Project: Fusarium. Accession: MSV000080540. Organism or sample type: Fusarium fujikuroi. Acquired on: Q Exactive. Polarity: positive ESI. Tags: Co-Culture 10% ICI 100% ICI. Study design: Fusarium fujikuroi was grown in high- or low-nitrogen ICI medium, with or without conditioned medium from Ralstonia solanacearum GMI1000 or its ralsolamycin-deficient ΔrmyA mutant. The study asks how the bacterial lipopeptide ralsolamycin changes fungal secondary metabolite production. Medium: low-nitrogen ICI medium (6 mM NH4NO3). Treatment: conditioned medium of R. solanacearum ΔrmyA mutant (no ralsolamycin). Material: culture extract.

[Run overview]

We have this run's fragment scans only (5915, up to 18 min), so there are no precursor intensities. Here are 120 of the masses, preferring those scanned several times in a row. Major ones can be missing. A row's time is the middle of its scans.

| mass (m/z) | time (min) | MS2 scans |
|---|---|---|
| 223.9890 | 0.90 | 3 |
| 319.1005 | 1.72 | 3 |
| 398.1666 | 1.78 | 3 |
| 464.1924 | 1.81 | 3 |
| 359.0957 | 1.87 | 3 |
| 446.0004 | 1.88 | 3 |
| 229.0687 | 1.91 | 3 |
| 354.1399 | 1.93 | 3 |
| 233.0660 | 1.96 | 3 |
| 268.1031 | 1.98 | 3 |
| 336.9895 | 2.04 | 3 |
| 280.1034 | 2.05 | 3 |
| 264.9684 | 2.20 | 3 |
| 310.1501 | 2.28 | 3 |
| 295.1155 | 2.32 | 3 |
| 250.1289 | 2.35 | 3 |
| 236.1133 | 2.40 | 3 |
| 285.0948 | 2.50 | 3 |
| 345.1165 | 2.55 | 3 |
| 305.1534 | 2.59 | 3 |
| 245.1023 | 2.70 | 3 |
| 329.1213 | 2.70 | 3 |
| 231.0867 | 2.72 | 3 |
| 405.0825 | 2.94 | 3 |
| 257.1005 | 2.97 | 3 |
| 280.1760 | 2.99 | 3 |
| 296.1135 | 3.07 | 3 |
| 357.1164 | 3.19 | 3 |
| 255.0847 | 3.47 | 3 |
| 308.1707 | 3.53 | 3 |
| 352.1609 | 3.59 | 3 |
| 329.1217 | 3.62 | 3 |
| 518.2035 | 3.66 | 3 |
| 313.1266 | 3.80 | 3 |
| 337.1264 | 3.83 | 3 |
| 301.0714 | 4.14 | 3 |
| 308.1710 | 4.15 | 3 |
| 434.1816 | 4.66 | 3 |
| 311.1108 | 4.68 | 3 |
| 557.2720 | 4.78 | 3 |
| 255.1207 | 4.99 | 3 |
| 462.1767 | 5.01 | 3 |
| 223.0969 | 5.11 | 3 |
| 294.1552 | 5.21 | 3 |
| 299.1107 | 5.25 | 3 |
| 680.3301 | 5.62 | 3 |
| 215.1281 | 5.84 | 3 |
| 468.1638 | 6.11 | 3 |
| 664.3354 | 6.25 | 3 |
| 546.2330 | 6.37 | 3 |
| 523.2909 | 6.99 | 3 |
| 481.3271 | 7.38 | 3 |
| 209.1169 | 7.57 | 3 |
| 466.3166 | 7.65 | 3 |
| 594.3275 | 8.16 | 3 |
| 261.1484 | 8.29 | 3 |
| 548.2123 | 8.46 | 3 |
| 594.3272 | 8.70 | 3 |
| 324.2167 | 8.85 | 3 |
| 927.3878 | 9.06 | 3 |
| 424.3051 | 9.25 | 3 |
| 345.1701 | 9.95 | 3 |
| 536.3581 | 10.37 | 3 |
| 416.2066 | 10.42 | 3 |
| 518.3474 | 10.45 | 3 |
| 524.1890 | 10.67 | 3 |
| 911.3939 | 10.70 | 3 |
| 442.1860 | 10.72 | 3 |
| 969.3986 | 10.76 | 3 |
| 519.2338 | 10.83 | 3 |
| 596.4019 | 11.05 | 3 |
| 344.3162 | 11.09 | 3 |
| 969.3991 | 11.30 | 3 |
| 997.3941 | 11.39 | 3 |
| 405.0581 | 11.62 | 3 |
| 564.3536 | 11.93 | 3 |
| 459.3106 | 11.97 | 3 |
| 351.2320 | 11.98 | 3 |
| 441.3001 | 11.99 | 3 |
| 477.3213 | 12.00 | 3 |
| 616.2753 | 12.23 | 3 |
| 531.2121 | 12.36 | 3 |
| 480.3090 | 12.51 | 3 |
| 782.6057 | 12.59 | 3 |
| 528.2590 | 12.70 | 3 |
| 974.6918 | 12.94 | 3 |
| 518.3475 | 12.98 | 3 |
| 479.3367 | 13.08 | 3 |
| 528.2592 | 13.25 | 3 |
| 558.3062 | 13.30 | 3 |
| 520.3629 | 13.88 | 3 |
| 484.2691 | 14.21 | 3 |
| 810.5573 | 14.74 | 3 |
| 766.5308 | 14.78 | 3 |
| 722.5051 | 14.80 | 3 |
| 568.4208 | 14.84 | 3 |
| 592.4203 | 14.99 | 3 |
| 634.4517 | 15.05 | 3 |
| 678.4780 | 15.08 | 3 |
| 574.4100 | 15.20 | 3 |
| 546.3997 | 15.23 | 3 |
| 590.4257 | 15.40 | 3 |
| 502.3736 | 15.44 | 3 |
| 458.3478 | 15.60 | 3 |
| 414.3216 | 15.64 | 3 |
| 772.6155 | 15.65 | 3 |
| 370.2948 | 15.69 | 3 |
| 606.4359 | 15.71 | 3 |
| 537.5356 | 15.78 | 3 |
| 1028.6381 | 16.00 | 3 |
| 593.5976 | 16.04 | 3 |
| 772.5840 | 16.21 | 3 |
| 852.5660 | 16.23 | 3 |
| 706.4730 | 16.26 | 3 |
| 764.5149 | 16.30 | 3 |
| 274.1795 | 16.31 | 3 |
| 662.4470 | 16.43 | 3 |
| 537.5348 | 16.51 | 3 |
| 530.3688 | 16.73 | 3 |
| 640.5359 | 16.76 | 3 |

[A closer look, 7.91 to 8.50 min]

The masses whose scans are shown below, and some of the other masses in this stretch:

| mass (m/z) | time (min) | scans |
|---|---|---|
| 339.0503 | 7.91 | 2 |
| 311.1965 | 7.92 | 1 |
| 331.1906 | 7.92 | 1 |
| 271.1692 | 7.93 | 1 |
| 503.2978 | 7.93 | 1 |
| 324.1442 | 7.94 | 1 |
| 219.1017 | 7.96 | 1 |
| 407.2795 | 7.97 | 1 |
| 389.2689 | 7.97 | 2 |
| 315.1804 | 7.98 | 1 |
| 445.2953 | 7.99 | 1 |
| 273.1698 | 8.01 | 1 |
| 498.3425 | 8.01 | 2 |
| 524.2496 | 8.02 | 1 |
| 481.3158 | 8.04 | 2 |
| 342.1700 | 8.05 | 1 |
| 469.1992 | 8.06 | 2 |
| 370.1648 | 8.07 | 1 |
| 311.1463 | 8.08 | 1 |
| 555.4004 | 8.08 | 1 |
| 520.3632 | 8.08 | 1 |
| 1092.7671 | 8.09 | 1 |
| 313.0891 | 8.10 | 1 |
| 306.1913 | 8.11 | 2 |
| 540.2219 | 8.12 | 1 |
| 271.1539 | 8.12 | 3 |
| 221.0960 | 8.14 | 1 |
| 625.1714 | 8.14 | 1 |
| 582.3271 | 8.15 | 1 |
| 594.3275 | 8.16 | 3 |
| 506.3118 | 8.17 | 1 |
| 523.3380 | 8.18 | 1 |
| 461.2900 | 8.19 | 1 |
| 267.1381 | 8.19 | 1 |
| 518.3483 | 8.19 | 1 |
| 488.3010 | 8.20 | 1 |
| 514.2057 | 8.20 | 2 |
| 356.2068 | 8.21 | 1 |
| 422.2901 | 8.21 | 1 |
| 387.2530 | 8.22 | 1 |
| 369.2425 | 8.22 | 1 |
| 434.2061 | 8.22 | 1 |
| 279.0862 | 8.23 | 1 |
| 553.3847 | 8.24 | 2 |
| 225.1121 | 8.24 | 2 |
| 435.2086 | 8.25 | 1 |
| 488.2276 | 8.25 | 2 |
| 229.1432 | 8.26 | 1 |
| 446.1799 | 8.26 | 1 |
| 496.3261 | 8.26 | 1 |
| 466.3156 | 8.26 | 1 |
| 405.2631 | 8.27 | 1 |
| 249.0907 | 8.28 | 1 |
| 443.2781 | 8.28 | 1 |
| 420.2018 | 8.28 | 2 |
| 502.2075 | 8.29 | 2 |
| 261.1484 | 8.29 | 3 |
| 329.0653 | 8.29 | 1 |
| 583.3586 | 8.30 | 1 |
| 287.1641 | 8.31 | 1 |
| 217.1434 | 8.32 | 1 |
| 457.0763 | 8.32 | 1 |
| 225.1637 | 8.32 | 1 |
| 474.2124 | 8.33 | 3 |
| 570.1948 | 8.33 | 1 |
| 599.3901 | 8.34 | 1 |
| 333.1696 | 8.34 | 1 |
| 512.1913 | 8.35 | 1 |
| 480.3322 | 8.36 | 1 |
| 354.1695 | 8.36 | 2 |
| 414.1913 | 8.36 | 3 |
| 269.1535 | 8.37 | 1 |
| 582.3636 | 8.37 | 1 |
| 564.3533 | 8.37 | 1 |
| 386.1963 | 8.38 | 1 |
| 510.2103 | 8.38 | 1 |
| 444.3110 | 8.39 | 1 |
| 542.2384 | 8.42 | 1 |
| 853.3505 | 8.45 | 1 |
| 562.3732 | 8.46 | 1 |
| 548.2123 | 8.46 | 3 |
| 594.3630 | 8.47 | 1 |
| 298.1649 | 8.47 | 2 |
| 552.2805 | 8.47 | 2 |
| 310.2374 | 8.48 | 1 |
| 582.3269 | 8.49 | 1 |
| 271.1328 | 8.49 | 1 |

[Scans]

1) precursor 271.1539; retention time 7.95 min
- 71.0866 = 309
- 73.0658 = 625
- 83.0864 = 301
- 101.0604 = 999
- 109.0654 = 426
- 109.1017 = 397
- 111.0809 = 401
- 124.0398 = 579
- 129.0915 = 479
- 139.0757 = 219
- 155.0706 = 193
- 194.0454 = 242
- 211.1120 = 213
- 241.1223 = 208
Tentative composition C14H23O5+.
Peaks:
155.0706 C8H11O3+
139.0757 C8H11O2+
129.0915 C7H13O2+
111.0809 C7H11O+
109.1017 C8H13+
109.0654 C7H9O+
101.0604 C5H9O2+
83.0864 C6H11+
73.0658 C4H9O+
71.0866 C5H11+

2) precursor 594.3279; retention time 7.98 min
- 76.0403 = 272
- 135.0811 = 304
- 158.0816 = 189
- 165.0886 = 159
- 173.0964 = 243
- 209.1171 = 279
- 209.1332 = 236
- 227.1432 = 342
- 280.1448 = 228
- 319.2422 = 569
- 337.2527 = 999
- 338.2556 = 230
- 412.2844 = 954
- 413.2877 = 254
By mass alone: 158.0816 C7H12NO3+, 135.0811 C9H11O+, 76.0403 C2H6NO2+. Formula: undetermined. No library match.

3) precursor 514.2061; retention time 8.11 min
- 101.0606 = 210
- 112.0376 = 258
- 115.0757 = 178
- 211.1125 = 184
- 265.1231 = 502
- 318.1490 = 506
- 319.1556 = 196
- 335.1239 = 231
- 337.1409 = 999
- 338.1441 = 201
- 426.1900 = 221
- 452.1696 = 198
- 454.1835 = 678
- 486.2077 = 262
Tentative composition C25H33NNaO9+. This ion alone may not settle the call.
Peaks:
454.1835 C23H29NNaO7+ (loss of C2H4O2)
452.1696 C23H27NNaO7+ (loss of C2H6O2)
426.1900 C22H29NNaO6+ (loss of C3H4O3)
337.1409 C19H22NaO4+
319.1556 C18H23O5+
318.1490 C19H21NNaO2+
265.1231 C18H17O2+
211.1125 C15H15O+
115.0757 C6H11O2+
112.0376 C3H7NNaO2+
101.0606 C5H9O2+

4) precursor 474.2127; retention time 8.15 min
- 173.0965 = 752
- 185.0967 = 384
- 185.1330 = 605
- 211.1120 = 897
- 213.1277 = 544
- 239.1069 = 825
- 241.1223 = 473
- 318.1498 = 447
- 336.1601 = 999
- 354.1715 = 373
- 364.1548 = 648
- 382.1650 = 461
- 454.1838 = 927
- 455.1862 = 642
Ion C25H32NO8+, likely [M+H]+ of C25H31NO8; structure open.
Peaks:
382.1650 C22H24NO5+ (loss of C3H8O3)
364.1548 C22H22NO4+
354.1715 C21H24NO4+
336.1601 C21H22NO3+
241.1223 C16H17O2+
239.1069 C16H15O2+
213.1277 C15H17O+
211.1120 C15H15O+
185.1330 C14H17+
185.0967 C13H13O+
173.0965 C12H13O+

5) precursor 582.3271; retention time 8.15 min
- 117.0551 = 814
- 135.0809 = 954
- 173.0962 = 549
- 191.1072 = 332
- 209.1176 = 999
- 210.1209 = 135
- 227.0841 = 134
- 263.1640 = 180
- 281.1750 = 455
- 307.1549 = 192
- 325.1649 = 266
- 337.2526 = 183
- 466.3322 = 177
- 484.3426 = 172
Ion C30H48NO10+, likely [M+NH4]+ of C30H44O10; structure open. Class: Benzene and substituted derivatives.
Peaks:
484.3426 C27H48O7+•
466.3322 C27H46O6+•
337.2526 C24H33O+
325.1649 C17H25O6+
307.1549 C17H23O5+
281.1750 C16H25O4+
263.1640 C16H23O3+
209.1176 C12H17O3+
191.1072 C12H15O2+
173.0962 C12H13O+
135.0809 C9H11O+
117.0551 C5H9O3+

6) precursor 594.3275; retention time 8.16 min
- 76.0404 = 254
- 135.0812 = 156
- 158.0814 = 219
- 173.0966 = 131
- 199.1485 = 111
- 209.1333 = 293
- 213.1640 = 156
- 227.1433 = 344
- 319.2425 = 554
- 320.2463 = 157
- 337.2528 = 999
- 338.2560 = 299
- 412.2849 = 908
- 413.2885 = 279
By mass alone: 135.0812 C9H11O+. Formula: undetermined. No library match.

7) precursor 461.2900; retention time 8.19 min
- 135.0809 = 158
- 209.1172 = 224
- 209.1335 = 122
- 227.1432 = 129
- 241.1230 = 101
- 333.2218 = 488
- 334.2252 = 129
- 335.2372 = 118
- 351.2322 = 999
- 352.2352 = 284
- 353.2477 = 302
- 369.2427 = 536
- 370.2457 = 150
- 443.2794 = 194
Ion formula C27H41O6+; adduct and structure open.
Peaks:
443.2794 C27H39O5+ (loss of H2O)
369.2427 C24H33O3+ (loss of C3H8O3)
353.2477 C24H33O2+
351.2322 C24H31O2+
335.2372 C24H31O+
333.2218 C24H29O+
241.1230 C16H17O2+
227.1432 C16H19O+
209.1335 C16H17+
209.1172 C12H17O3+
135.0809 C9H11O+

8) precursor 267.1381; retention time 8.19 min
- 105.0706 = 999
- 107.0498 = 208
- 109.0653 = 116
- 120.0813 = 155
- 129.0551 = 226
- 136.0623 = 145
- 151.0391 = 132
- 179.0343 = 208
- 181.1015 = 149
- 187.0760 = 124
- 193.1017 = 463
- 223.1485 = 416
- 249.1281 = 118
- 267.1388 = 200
Level 4: C18H19O2+.
Peaks:
267.1388 precursor
249.1281 C18H17O+ (loss of H2O)
223.1485 C17H19+ (loss of CO2)
193.1017 C15H13+ (loss of C3H6O2)
187.0760 C12H11O2+ (loss of C6H8)
181.1015 C14H13+ (loss of C4H6O2)
109.0653 C7H9O+
107.0498 C7H7O+
105.0706 C8H9+

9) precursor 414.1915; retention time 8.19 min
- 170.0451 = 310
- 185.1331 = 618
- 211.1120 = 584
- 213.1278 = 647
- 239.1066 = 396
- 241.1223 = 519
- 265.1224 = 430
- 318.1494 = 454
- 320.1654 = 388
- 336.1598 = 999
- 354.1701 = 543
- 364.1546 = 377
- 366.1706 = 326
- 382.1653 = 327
Ion C23H28NO6+, likely [M+H]+ of C23H27NO6; structure open.
Peaks:
382.1653 C22H24NO5+ (loss of CH4O)
366.1706 C22H24NO4+ (loss of CH4O2)
364.1546 C22H22NO4+
354.1701 C21H24NO4+ (loss of C2H4O2)
336.1598 C21H22NO3+ (loss of C2H6O3)
320.1654 C21H22NO2+ (loss of C2H6O4)
318.1494 C21H20NO2+
265.1224 C18H17O2+
241.1223 C16H17O2+
239.1066 C16H15O2+
213.1278 C15H17O+
211.1120 C15H15O+
185.1331 C14H17+
170.0451 C7H8NO4+

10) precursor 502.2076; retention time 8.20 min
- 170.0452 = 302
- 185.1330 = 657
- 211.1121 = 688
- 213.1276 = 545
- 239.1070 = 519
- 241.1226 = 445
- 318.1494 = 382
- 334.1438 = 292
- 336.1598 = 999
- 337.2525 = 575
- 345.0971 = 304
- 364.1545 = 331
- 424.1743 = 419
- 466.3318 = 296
Ion C26H32NO9+, likely [M+H]+ of C26H31NO9; structure open.
Peaks:
424.1743 C21H28O9+•
364.1545 C22H22NO4+
345.0971 C18H17O7+
336.1598 C21H22NO3+
334.1438 C21H20NO3+
318.1494 C21H20NO2+
241.1226 C16H17O2+
239.1070 C16H15O2+
213.1276 C15H17O+
211.1121 C15H15O+
185.1330 C14H17+
170.0452 C7H8NO4+

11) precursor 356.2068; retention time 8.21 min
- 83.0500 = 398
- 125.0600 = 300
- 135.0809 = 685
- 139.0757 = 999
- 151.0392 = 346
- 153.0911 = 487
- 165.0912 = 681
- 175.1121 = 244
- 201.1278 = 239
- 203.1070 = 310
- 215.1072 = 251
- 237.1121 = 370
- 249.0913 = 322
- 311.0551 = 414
Ion C18H30NO6+, likely [M+NH4]+ of C18H26O6; structure open.
Peaks:
237.1121 C13H17O4+
175.1121 C12H15O+
165.0912 C10H13O2+
153.0911 C9H13O2+
151.0392 C8H7O3+
139.0757 C8H11O2+
135.0809 C9H11O+
125.0600 C7H9O2+
83.0500 C5H7O+

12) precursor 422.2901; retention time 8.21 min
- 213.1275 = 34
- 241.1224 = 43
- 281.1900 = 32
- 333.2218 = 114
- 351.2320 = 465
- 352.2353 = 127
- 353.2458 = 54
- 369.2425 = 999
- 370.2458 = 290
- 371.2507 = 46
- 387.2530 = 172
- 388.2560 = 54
Ion C24H40NO5+, likely [M+NH4]+ of C24H36O5; structure open.
Peaks:
387.2530 C24H35O4+ (loss of H2O + NH3)
369.2425 C24H33O3+ (loss of 2 H2O + NH3)
351.2320 C24H31O2+
333.2218 C24H29O+
Structure candidates for C24H36O5 [M+NH4]+, most likely first:
3a-7,12-diketo-cholanic-acid, CC(CCC(=O)O)C1CCC2C3C(=O)CC4CC(O)CCC4(C)C3CC(=O)C12C (0.15)
3alpha,12alpha-Dihydroxy-6-oxo-5beta-chol-7-en-24-oic Acid, CC(CCC(=O)O)C1CCC2C3=CC(=O)C4CC(O)CCC4(C)C3CC(O)C21C (0.06)
6,7-diketolithocholic acid, CC(CCC(=O)O)C1CCC2C3C(=O)C(=O)C4CC(O)CCC4(C)C3CCC12C (0.05)
none of these (0.74)

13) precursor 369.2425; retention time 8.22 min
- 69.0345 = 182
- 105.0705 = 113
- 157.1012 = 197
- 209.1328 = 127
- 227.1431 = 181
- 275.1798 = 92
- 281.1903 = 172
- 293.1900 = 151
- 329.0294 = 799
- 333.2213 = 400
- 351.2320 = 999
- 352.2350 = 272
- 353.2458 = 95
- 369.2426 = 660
Appears at about the same time as scan 12, and together they fit one molecule, C24H36O5, as [M+NH4]+ there and [M+H-2H2O]+ here. That would make the ion C24H33O3+.
Peaks:
369.2426 precursor
351.2320 C24H31O2+ (loss of H2O)
333.2213 C24H29O+ (loss of 2 H2O)
293.1900 C21H25O+ (loss of C3H8O2)
281.1903 C20H25O+ (loss of C4H8O2)
275.1798 C21H23+
227.1431 C16H19O+
209.1328 C16H17+
157.1012 C12H13+
105.0705 C8H9+
69.0345 C4H5O+

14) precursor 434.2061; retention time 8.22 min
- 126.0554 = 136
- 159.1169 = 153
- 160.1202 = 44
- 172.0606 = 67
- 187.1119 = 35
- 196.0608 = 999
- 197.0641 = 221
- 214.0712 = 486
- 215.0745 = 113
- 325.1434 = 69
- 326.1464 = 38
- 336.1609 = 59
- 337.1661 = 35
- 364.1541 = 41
By mass alone: 159.1169 C12H15+, 126.0554 C6H8NO2+. Formula: undetermined. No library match.

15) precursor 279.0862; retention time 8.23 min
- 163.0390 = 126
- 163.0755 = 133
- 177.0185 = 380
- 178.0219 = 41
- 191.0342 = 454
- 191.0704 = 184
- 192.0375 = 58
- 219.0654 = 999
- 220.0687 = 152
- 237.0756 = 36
Ion C14H15O6+, likely [M+H]+ of C14H14O6; structure open.
Peaks:
219.0654 C12H11O4+ (loss of C2H4O2)
191.0704 C11H11O3+ (loss of C3H4O3)
191.0342 C10H7O4+ (loss of C4H8O2)
177.0185 C9H5O4+
163.0755 C10H11O2+
163.0390 C9H7O3+

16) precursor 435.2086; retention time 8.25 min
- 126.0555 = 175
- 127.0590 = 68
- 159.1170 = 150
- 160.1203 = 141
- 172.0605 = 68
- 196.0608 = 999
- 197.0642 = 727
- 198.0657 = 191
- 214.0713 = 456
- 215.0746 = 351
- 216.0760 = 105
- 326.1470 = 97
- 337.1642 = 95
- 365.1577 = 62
By mass alone: 159.1170 C12H15+, 126.0555 C6H8NO2+. Formula: undetermined. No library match.

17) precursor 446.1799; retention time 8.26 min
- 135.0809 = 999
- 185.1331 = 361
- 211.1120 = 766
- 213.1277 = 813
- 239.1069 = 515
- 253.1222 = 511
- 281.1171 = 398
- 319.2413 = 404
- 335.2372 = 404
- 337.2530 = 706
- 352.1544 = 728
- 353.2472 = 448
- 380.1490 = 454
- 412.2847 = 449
By mass alone: 135.0809 C9H11O+. Ranked ion formulas (unconfirmed): C23H28NO8+ 0.42. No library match.

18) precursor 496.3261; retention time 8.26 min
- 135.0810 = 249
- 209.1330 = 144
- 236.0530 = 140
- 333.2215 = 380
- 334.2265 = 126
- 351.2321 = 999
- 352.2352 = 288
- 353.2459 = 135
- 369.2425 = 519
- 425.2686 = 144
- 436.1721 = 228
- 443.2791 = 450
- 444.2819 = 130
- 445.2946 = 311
Ion C27H46NO7+, likely [M+NH4]+ of C27H42O7; structure open. Class: Steroids and steroid derivatives.
Peaks:
443.2791 C27H39O5+ (loss of 2 H2O + NH3)
425.2686 C27H37O4+
369.2425 C24H33O3+
351.2321 C24H31O2+
333.2215 C24H29O+
209.1330 C16H17+
135.0810 C9H11O+

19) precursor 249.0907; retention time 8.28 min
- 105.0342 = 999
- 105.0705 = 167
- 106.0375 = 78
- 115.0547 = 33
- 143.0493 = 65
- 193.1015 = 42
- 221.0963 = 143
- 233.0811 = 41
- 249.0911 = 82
Ion formula C17H13O2+; adduct and structure open.
Peaks:
249.0911 precursor
221.0963 C16H13O+ (loss of CO)
193.1015 C15H13+ (loss of C2O2)
143.0493 C10H7O+
105.0342 C7H5O+

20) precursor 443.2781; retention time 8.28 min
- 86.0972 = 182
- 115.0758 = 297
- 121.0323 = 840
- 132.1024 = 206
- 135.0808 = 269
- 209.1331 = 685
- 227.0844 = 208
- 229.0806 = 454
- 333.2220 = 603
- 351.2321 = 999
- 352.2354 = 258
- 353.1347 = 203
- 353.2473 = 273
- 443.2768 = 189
Appears at about the same time as scan 18, and the two masses fit one molecule, C27H42O7, as [M+NH4]+ there and [M+H-2H2O]+ here. Going by this scan only: By mass alone: 135.0808 C9H11O+, 132.1024 C6H14NO2+, 115.0758 C6H11O2+, 86.0972 C5H12N+. Formula: undetermined. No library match.

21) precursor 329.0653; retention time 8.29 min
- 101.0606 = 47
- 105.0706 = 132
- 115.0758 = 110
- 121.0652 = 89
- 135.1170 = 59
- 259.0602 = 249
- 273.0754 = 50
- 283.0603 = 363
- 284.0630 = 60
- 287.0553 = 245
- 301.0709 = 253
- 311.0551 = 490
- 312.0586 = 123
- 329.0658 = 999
Ion C17H13O7+, likely [M+H]+ of C17H12O7; structure open.
Peaks:
329.0658 precursor
311.0551 C17H11O6+ (loss of H2O)
301.0709 C16H13O6+ (loss of CO)
287.0553 C15H11O6+ (loss of C2H2O)
283.0603 C16H11O5+ (loss of CH2O2)
259.0602 C14H11O5+ (loss of C3H2O2)
Structure candidates for C17H12O7 [M+H]+, most likely first:
Aflatoxin Q1, COc1cc2c(c3oc(=O)c4c(c13)C(O)CC4=O)C1C=COC1O2 (0.13)
Aflatoxin M1, COc1cc2c(c3oc(=O)c4c(c13)CCC4=O)C1(O)C=COC1O2 (0.07)
none of these (0.80)

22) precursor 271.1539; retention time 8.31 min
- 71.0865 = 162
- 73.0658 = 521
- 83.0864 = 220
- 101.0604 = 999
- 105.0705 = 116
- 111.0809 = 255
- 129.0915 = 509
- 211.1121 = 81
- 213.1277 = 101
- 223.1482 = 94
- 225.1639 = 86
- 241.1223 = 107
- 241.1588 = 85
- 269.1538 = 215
Tentative composition C14H23O5+.
Peaks:
129.0915 C7H13O2+
111.0809 C7H11O+
105.0705 C8H9+
101.0604 C5H9O2+
83.0864 C6H11+
73.0658 C4H9O+
71.0865 C5H11+

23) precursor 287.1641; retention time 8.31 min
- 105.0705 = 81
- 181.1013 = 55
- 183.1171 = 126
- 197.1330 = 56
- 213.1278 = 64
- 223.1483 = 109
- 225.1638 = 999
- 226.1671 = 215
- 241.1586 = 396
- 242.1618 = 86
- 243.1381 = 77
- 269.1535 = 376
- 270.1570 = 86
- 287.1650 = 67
Ion formula C18H23O3+; adduct and structure open.
Peaks:
287.1650 precursor
269.1535 C18H21O2+ (loss of H2O)
243.1381 C16H19O2+ (loss of C2H4O)
241.1586 C17H21O+ (loss of CH2O2)
225.1638 C17H21+ (loss of CH2O3)
223.1483 C17H19+ (loss of CH2O2 + H2O)
213.1278 C15H17O+ (loss of C3H6O2)
197.1330 C15H17+ (loss of C3H6O3)
183.1171 C14H15+
181.1013 C14H13+
105.0705 C8H9+

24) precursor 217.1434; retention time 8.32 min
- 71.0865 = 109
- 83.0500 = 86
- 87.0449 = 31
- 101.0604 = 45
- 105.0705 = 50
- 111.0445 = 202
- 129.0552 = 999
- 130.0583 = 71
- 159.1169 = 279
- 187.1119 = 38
Ion C11H21O4+, likely [M+H]+ of C11H20O4; structure open.
Peaks:
129.0552 C6H9O3+ (loss of C5H12O)
111.0445 C6H7O2+
105.0705 C8H9+
101.0604 C5H9O2+
83.0500 C5H7O+
71.0865 C5H11+

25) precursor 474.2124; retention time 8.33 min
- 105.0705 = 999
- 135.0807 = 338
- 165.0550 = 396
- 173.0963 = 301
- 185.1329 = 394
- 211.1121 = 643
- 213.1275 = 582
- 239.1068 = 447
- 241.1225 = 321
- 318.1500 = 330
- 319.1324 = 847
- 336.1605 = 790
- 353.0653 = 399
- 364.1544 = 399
Ion C25H32NO8+, likely [M+H]+ of C25H31NO8; structure open. A better scan would help confirm this.
Peaks:
364.1544 C22H22NO4+
336.1605 C21H22NO3+
241.1225 C16H17O2+
239.1068 C16H15O2+
213.1275 C15H17O+
211.1121 C15H15O+
185.1329 C14H17+
173.0963 C12H13O+
165.0550 C9H9O3+
135.0807 C9H11O+
105.0705 C8H9+

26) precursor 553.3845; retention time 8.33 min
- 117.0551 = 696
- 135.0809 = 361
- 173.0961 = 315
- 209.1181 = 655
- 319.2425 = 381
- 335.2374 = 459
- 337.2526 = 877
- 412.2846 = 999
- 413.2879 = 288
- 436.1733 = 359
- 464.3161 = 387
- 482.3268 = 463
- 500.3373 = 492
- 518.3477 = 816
Ion C30H53N2O7+, likely [M+NH4]+ of C30H49NO7; structure open.
Peaks:
518.3477 C30H48NO6+ (loss of H2O + NH3)
500.3373 C30H46NO5+ (loss of 2 H2O + NH3)
482.3268 C30H44NO4+
464.3161 C30H42NO3+
412.2846 C23H40O6+•
209.1181 C12H17O3+
173.0961 C12H13O+
135.0809 C9H11O+
117.0551 C5H9O3+

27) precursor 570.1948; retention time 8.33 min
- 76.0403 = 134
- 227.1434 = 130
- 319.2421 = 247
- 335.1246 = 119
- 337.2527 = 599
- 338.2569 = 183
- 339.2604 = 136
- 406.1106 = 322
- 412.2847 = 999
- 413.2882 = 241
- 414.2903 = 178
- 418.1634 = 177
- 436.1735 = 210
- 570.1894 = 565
By mass alone: 76.0403 C2H6NO2+. Formula: undetermined. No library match.

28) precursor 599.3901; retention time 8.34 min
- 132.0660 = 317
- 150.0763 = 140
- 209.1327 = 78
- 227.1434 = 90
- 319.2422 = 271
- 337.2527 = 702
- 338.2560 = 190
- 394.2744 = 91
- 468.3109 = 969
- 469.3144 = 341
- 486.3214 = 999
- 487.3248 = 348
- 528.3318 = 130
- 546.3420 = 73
Ion C31H55N2O9+, likely [M+NH4]+ of C31H51NO9; structure open. Class: Steroids and steroid derivatives.
Peaks:
486.3214 C29H44NO5+
468.3109 C29H42NO4+
319.2422 C24H31+
227.1434 C16H19O+
209.1327 C16H17+
150.0763 C5H12NO4+
132.0660 C5H10NO3+
Structure candidates for C31H51NO9 [M+NH4]+, most likely first:
CC(=O)OC1CCC2(C)C(C1)CC(O)C1C2CC(O)C2(C)C(C(C)CCC(=O)NCC(=O)OCC(O)CO)CCC12 (in silico) (0.06)
CC(=O)OC1CC2CC(O)CCC2(C)C2CC(O)C3(C)C(C(C)CCC(=O)NCC(=O)OCC(O)CO)CCC3C12 (in silico) (0.05)
none of these (0.89)

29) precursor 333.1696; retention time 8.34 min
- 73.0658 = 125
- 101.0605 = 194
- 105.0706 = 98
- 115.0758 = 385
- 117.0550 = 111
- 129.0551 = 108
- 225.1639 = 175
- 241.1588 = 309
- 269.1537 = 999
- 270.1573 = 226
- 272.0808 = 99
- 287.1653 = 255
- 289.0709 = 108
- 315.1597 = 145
Ion formula C19H25O5+; adduct and structure open. Class: Prenol lipids.
Peaks:
315.1597 C19H23O4+ (loss of H2O)
287.1653 C18H23O3+ (loss of CH2O2)
269.1537 C18H21O2+ (loss of CH2O2 + H2O)
241.1588 C17H21O+ (loss of C2H4O4)
225.1639 C17H21+
129.0551 C6H9O3+
117.0550 C5H9O3+
115.0758 C6H11O2+
105.0706 C8H9+
101.0605 C5H9O2+
73.0658 C4H9O+

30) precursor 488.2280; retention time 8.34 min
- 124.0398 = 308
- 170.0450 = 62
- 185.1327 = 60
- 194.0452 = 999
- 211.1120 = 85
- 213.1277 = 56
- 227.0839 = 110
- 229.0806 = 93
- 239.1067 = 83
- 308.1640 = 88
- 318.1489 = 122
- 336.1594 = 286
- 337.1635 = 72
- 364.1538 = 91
Tentative composition C26H34NO8+. This ion alone may not settle the call.
Peaks:
336.1594 C21H22NO3+
239.1067 C16H15O2+
213.1277 C15H17O+
211.1120 C15H15O+
194.0452 C9H8NO4+
185.1327 C14H17+
170.0450 C7H8NO4+
124.0398 C6H6NO2+

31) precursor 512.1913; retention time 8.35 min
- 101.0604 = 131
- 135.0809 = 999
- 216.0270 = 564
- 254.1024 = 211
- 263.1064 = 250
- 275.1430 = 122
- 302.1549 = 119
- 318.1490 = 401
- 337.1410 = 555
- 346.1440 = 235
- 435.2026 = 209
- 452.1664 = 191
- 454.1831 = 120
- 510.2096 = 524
Ion formula C27H30NO9+; adduct and structure open. This ion alone may not settle the call.
Peaks:
346.1440 C22H20NO3+
318.1490 C21H20NO2+
302.1549 C21H20NO+
275.1430 C20H19O+
254.1024 C12H16NO5+
216.0270 C8H8O7+•
135.0809 C9H11O+
101.0604 C5H9O2+

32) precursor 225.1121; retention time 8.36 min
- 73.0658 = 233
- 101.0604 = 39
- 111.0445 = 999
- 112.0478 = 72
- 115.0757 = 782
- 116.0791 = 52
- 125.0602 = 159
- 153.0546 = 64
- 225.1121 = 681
Ion C12H17O4+, likely [M+H]+ of C12H16O4; structure open.
Peaks:
225.1121 precursor
153.0546 C8H9O3+ (loss of C4H8O)
125.0602 C7H9O2+
115.0757 C6H11O2+
111.0445 C6H7O2+
73.0658 C4H9O+

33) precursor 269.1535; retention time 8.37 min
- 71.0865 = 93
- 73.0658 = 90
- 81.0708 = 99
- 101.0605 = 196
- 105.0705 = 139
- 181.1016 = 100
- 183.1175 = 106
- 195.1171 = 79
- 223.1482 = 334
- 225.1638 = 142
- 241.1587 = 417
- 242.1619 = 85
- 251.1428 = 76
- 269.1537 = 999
Ion formula C18H21O2+; adduct and structure open.
Peaks:
269.1537 precursor
241.1587 C17H21O+ (loss of CO)
225.1638 C17H21+ (loss of CO2)
223.1482 C17H19+ (loss of CH2O2)
195.1171 C15H15+ (loss of C3H6O2)
183.1175 C14H15+ (loss of C4H6O2)
181.1016 C14H13+ (loss of C4H8O2)
105.0705 C8H9+
101.0605 C5H9O2+
81.0708 C6H9+
73.0658 C4H9O+
71.0865 C5H11+

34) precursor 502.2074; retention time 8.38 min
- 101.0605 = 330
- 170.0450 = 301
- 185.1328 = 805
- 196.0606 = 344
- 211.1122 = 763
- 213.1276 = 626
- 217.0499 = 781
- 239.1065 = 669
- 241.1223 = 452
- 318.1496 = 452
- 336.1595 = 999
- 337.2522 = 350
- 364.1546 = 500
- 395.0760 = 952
Ion C26H32NO9+, likely [M+H]+ of C26H31NO9; structure open.
Peaks:
364.1546 C22H22NO4+
336.1595 C21H22NO3+
318.1496 C21H20NO2+
241.1223 C16H17O2+
217.0499 C12H9O4+
213.1276 C15H17O+
211.1122 C15H15O+
196.0606 C9H10NO4+
185.1328 C14H17+
170.0450 C7H8NO4+
101.0605 C5H9O2+

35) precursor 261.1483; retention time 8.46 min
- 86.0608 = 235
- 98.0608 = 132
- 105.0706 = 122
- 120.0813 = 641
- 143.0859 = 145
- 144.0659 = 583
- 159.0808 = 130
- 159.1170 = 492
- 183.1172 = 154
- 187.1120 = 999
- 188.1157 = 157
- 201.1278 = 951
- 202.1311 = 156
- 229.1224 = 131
Neutral losses: CH4O to 229.1224, C2H4O2 to 201.1278. By mass alone: 159.1170 C12H15+, 143.0859 C11H11+, 105.0706 C8H9+, 98.0608 C5H8NO+, 86.0608 C4H8NO+. Formula: undetermined. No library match.

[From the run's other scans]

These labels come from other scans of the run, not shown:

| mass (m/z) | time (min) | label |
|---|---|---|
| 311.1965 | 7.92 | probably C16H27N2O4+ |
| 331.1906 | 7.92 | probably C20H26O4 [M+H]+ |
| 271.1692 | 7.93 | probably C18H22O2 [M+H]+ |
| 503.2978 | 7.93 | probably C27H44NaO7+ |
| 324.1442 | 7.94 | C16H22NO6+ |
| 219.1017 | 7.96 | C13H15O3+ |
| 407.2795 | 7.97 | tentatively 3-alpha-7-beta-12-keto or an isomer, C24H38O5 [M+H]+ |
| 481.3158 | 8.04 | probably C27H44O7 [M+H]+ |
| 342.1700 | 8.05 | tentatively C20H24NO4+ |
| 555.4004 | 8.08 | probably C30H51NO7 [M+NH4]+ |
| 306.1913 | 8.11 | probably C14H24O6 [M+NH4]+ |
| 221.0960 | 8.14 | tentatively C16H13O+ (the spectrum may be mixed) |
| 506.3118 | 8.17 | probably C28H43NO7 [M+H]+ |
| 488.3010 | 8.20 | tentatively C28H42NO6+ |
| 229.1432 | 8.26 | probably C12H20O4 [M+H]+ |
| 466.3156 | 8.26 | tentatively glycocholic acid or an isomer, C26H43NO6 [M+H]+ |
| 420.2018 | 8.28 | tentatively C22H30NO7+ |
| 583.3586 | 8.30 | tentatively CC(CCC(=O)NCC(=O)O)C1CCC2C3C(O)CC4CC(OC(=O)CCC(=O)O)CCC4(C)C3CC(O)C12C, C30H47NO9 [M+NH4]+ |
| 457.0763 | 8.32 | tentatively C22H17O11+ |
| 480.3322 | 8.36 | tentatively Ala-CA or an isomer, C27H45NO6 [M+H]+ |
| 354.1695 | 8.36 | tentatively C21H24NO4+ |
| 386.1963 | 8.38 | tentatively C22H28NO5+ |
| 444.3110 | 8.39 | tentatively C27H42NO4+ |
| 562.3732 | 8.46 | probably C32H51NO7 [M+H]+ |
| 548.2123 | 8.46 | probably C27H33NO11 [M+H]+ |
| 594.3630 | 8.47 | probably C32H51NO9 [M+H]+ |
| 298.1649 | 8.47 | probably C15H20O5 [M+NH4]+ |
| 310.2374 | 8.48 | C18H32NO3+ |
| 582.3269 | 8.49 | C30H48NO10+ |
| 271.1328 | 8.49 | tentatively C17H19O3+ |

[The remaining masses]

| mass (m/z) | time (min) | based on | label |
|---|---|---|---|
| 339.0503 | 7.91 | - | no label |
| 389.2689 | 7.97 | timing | probably [M+H-H2O]+ of the molecule that gives 407.2795 (tentatively 3-alpha-7-beta-12-keto or an isomer) |
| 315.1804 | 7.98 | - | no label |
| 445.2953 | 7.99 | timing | probably [M+H-2H2O]+ of the molecule that gives 481.3158 (C27H44O7) |
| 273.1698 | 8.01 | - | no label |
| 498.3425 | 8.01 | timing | probably [M+NH4]+ of the molecule that gives 481.3158 (C27H44O7) |
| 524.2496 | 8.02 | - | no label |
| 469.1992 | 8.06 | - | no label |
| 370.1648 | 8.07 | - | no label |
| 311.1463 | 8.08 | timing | probably [M+Na]+ of the molecule that gives 306.1913 (C14H24O6) |
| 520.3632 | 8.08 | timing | probably [M+H-H2O]+ of the molecule that gives 555.4004 (C30H51NO7) |
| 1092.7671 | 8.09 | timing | probably [2M+NH4]+ of the molecule that gives 555.4004 (C30H51NO7) |
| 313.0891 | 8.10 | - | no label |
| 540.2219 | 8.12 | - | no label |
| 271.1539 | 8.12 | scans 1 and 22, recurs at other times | tentatively C14H23O5+ (perhaps background, or a peak's tail) |
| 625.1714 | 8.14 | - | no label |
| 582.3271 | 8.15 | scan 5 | probably C30H44O10 [M+NH4]+ |
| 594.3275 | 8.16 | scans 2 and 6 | no label |
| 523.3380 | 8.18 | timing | probably [M+NH4]+ of the molecule that gives 506.3118 (C28H43NO7) |
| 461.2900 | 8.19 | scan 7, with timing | probably [M+H-H2O]+ of the molecule that gives 496.3261 (C27H42O7) |
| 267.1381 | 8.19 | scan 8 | C18H19O2+ |
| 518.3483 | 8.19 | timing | probably [M+H-H2O]+ of the molecule that gives 553.3847 (C30H49NO7) |
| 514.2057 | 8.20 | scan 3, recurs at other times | tentatively C25H33NNaO9+ (perhaps background, or a peak's tail) |
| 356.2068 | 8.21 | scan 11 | probably C18H26O6 [M+NH4]+ |
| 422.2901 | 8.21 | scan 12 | probably C24H36O5 [M+NH4]+ |
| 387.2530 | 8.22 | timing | probably [M+H-H2O]+ of the molecule that gives 422.2901 (C24H36O5) |
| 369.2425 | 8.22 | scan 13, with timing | probably [M+H-2H2O]+ of the molecule that gives 422.2901 (C24H36O5) |
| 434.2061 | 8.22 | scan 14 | no label |
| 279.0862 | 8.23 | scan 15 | probably C14H14O6 [M+H]+ |
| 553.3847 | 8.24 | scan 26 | probably C30H49NO7 [M+NH4]+ |
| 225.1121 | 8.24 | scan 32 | probably C12H16O4 [M+H]+ |
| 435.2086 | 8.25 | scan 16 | no label |
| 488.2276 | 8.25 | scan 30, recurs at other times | tentatively C26H34NO8+ (perhaps background, or a peak's tail) |
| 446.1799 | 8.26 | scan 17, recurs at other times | no label (perhaps background, or a peak's tail) |
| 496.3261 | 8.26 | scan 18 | probably C27H42O7 [M+NH4]+ |
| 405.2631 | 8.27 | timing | probably [M+H]+ of the molecule that gives 422.2901 (C24H36O5) |
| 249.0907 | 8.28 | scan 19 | C17H13O2+ |
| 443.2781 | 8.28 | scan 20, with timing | probably [M+H-2H2O]+ of the molecule that gives 496.3261 (C27H42O7) |
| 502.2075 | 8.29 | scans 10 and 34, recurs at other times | probably C26H31NO9 [M+H]+ (perhaps background, or a peak's tail) |
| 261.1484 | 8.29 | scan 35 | no label |
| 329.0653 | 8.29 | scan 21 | probably C17H12O7 [M+H]+ |
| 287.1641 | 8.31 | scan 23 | C18H23O3+ |
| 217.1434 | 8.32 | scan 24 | probably C11H20O4 [M+H]+ |
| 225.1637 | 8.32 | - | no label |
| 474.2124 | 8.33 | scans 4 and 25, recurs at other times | probably C25H31NO8 [M+H]+ (perhaps background, or a peak's tail) |
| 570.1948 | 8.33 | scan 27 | no label |
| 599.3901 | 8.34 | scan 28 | probably C31H51NO9 [M+NH4]+ |
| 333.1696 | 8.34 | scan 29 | C19H25O5+ |
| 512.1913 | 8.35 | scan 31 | probably C27H30NO9+ |
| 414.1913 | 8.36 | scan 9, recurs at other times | probably C23H27NO6 [M+H]+ (perhaps background, or a peak's tail) |
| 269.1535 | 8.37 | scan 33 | C18H21O2+ |
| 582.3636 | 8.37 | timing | probably [M+H]+ of the molecule that gives 599.3901 (C31H51NO9) |
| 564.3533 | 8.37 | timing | probably [M+H-H2O]+ of the molecule that gives 599.3901 (C31H51NO9) |
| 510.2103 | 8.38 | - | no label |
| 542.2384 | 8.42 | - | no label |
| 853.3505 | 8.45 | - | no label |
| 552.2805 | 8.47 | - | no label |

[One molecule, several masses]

- At 7.97 min, 2 masses probably come from one molecule, tentatively 3-alpha-7-beta-12-keto or an isomer (C24H38O5): 407.2795 [M+H]+ and 389.2689 [M+H-H2O]+.
- At 8.04 min, 3 masses probably come from one molecule, C27H44O7: 481.3158 [M+H]+, 498.3425 [M+NH4]+ and 445.2953 [M+H-2H2O]+.
- At 8.08 min, 3 masses probably come from one molecule, C30H51NO7: 555.4004 [M+NH4]+, 520.3632 [M+H-H2O]+ and 1092.7671 [2M+NH4]+.
- At 8.11 min, 2 masses probably come from one molecule, C14H24O6: 306.1913 [M+NH4]+ and 311.1463 [M+Na]+.
- At 8.17 min, 2 masses probably come from one molecule, C28H43NO7: 506.3118 [M+H]+ and 523.3380 [M+NH4]+.
- At 8.21 min, 4 masses probably come from one molecule, C24H36O5: 422.2901 [M+NH4]+, 405.2631 [M+H]+, 387.2530 [M+H-H2O]+ and 369.2425 [M+H-2H2O]+.
- At 8.24 min, 2 masses probably come from one molecule, C30H49NO7: 553.3847 [M+NH4]+ and 518.3483 [M+H-H2O]+.
- At 8.26 min, 3 masses probably come from one molecule, C27H42O7: 496.3261 [M+NH4]+, 461.2900 [M+H-H2O]+ and 443.2781 [M+H-2H2O]+.
- At 8.34 min, 3 masses probably come from one molecule, C31H51NO9: 599.3901 [M+NH4]+, 582.3636 [M+H]+ and 564.3533 [M+H-H2O]+.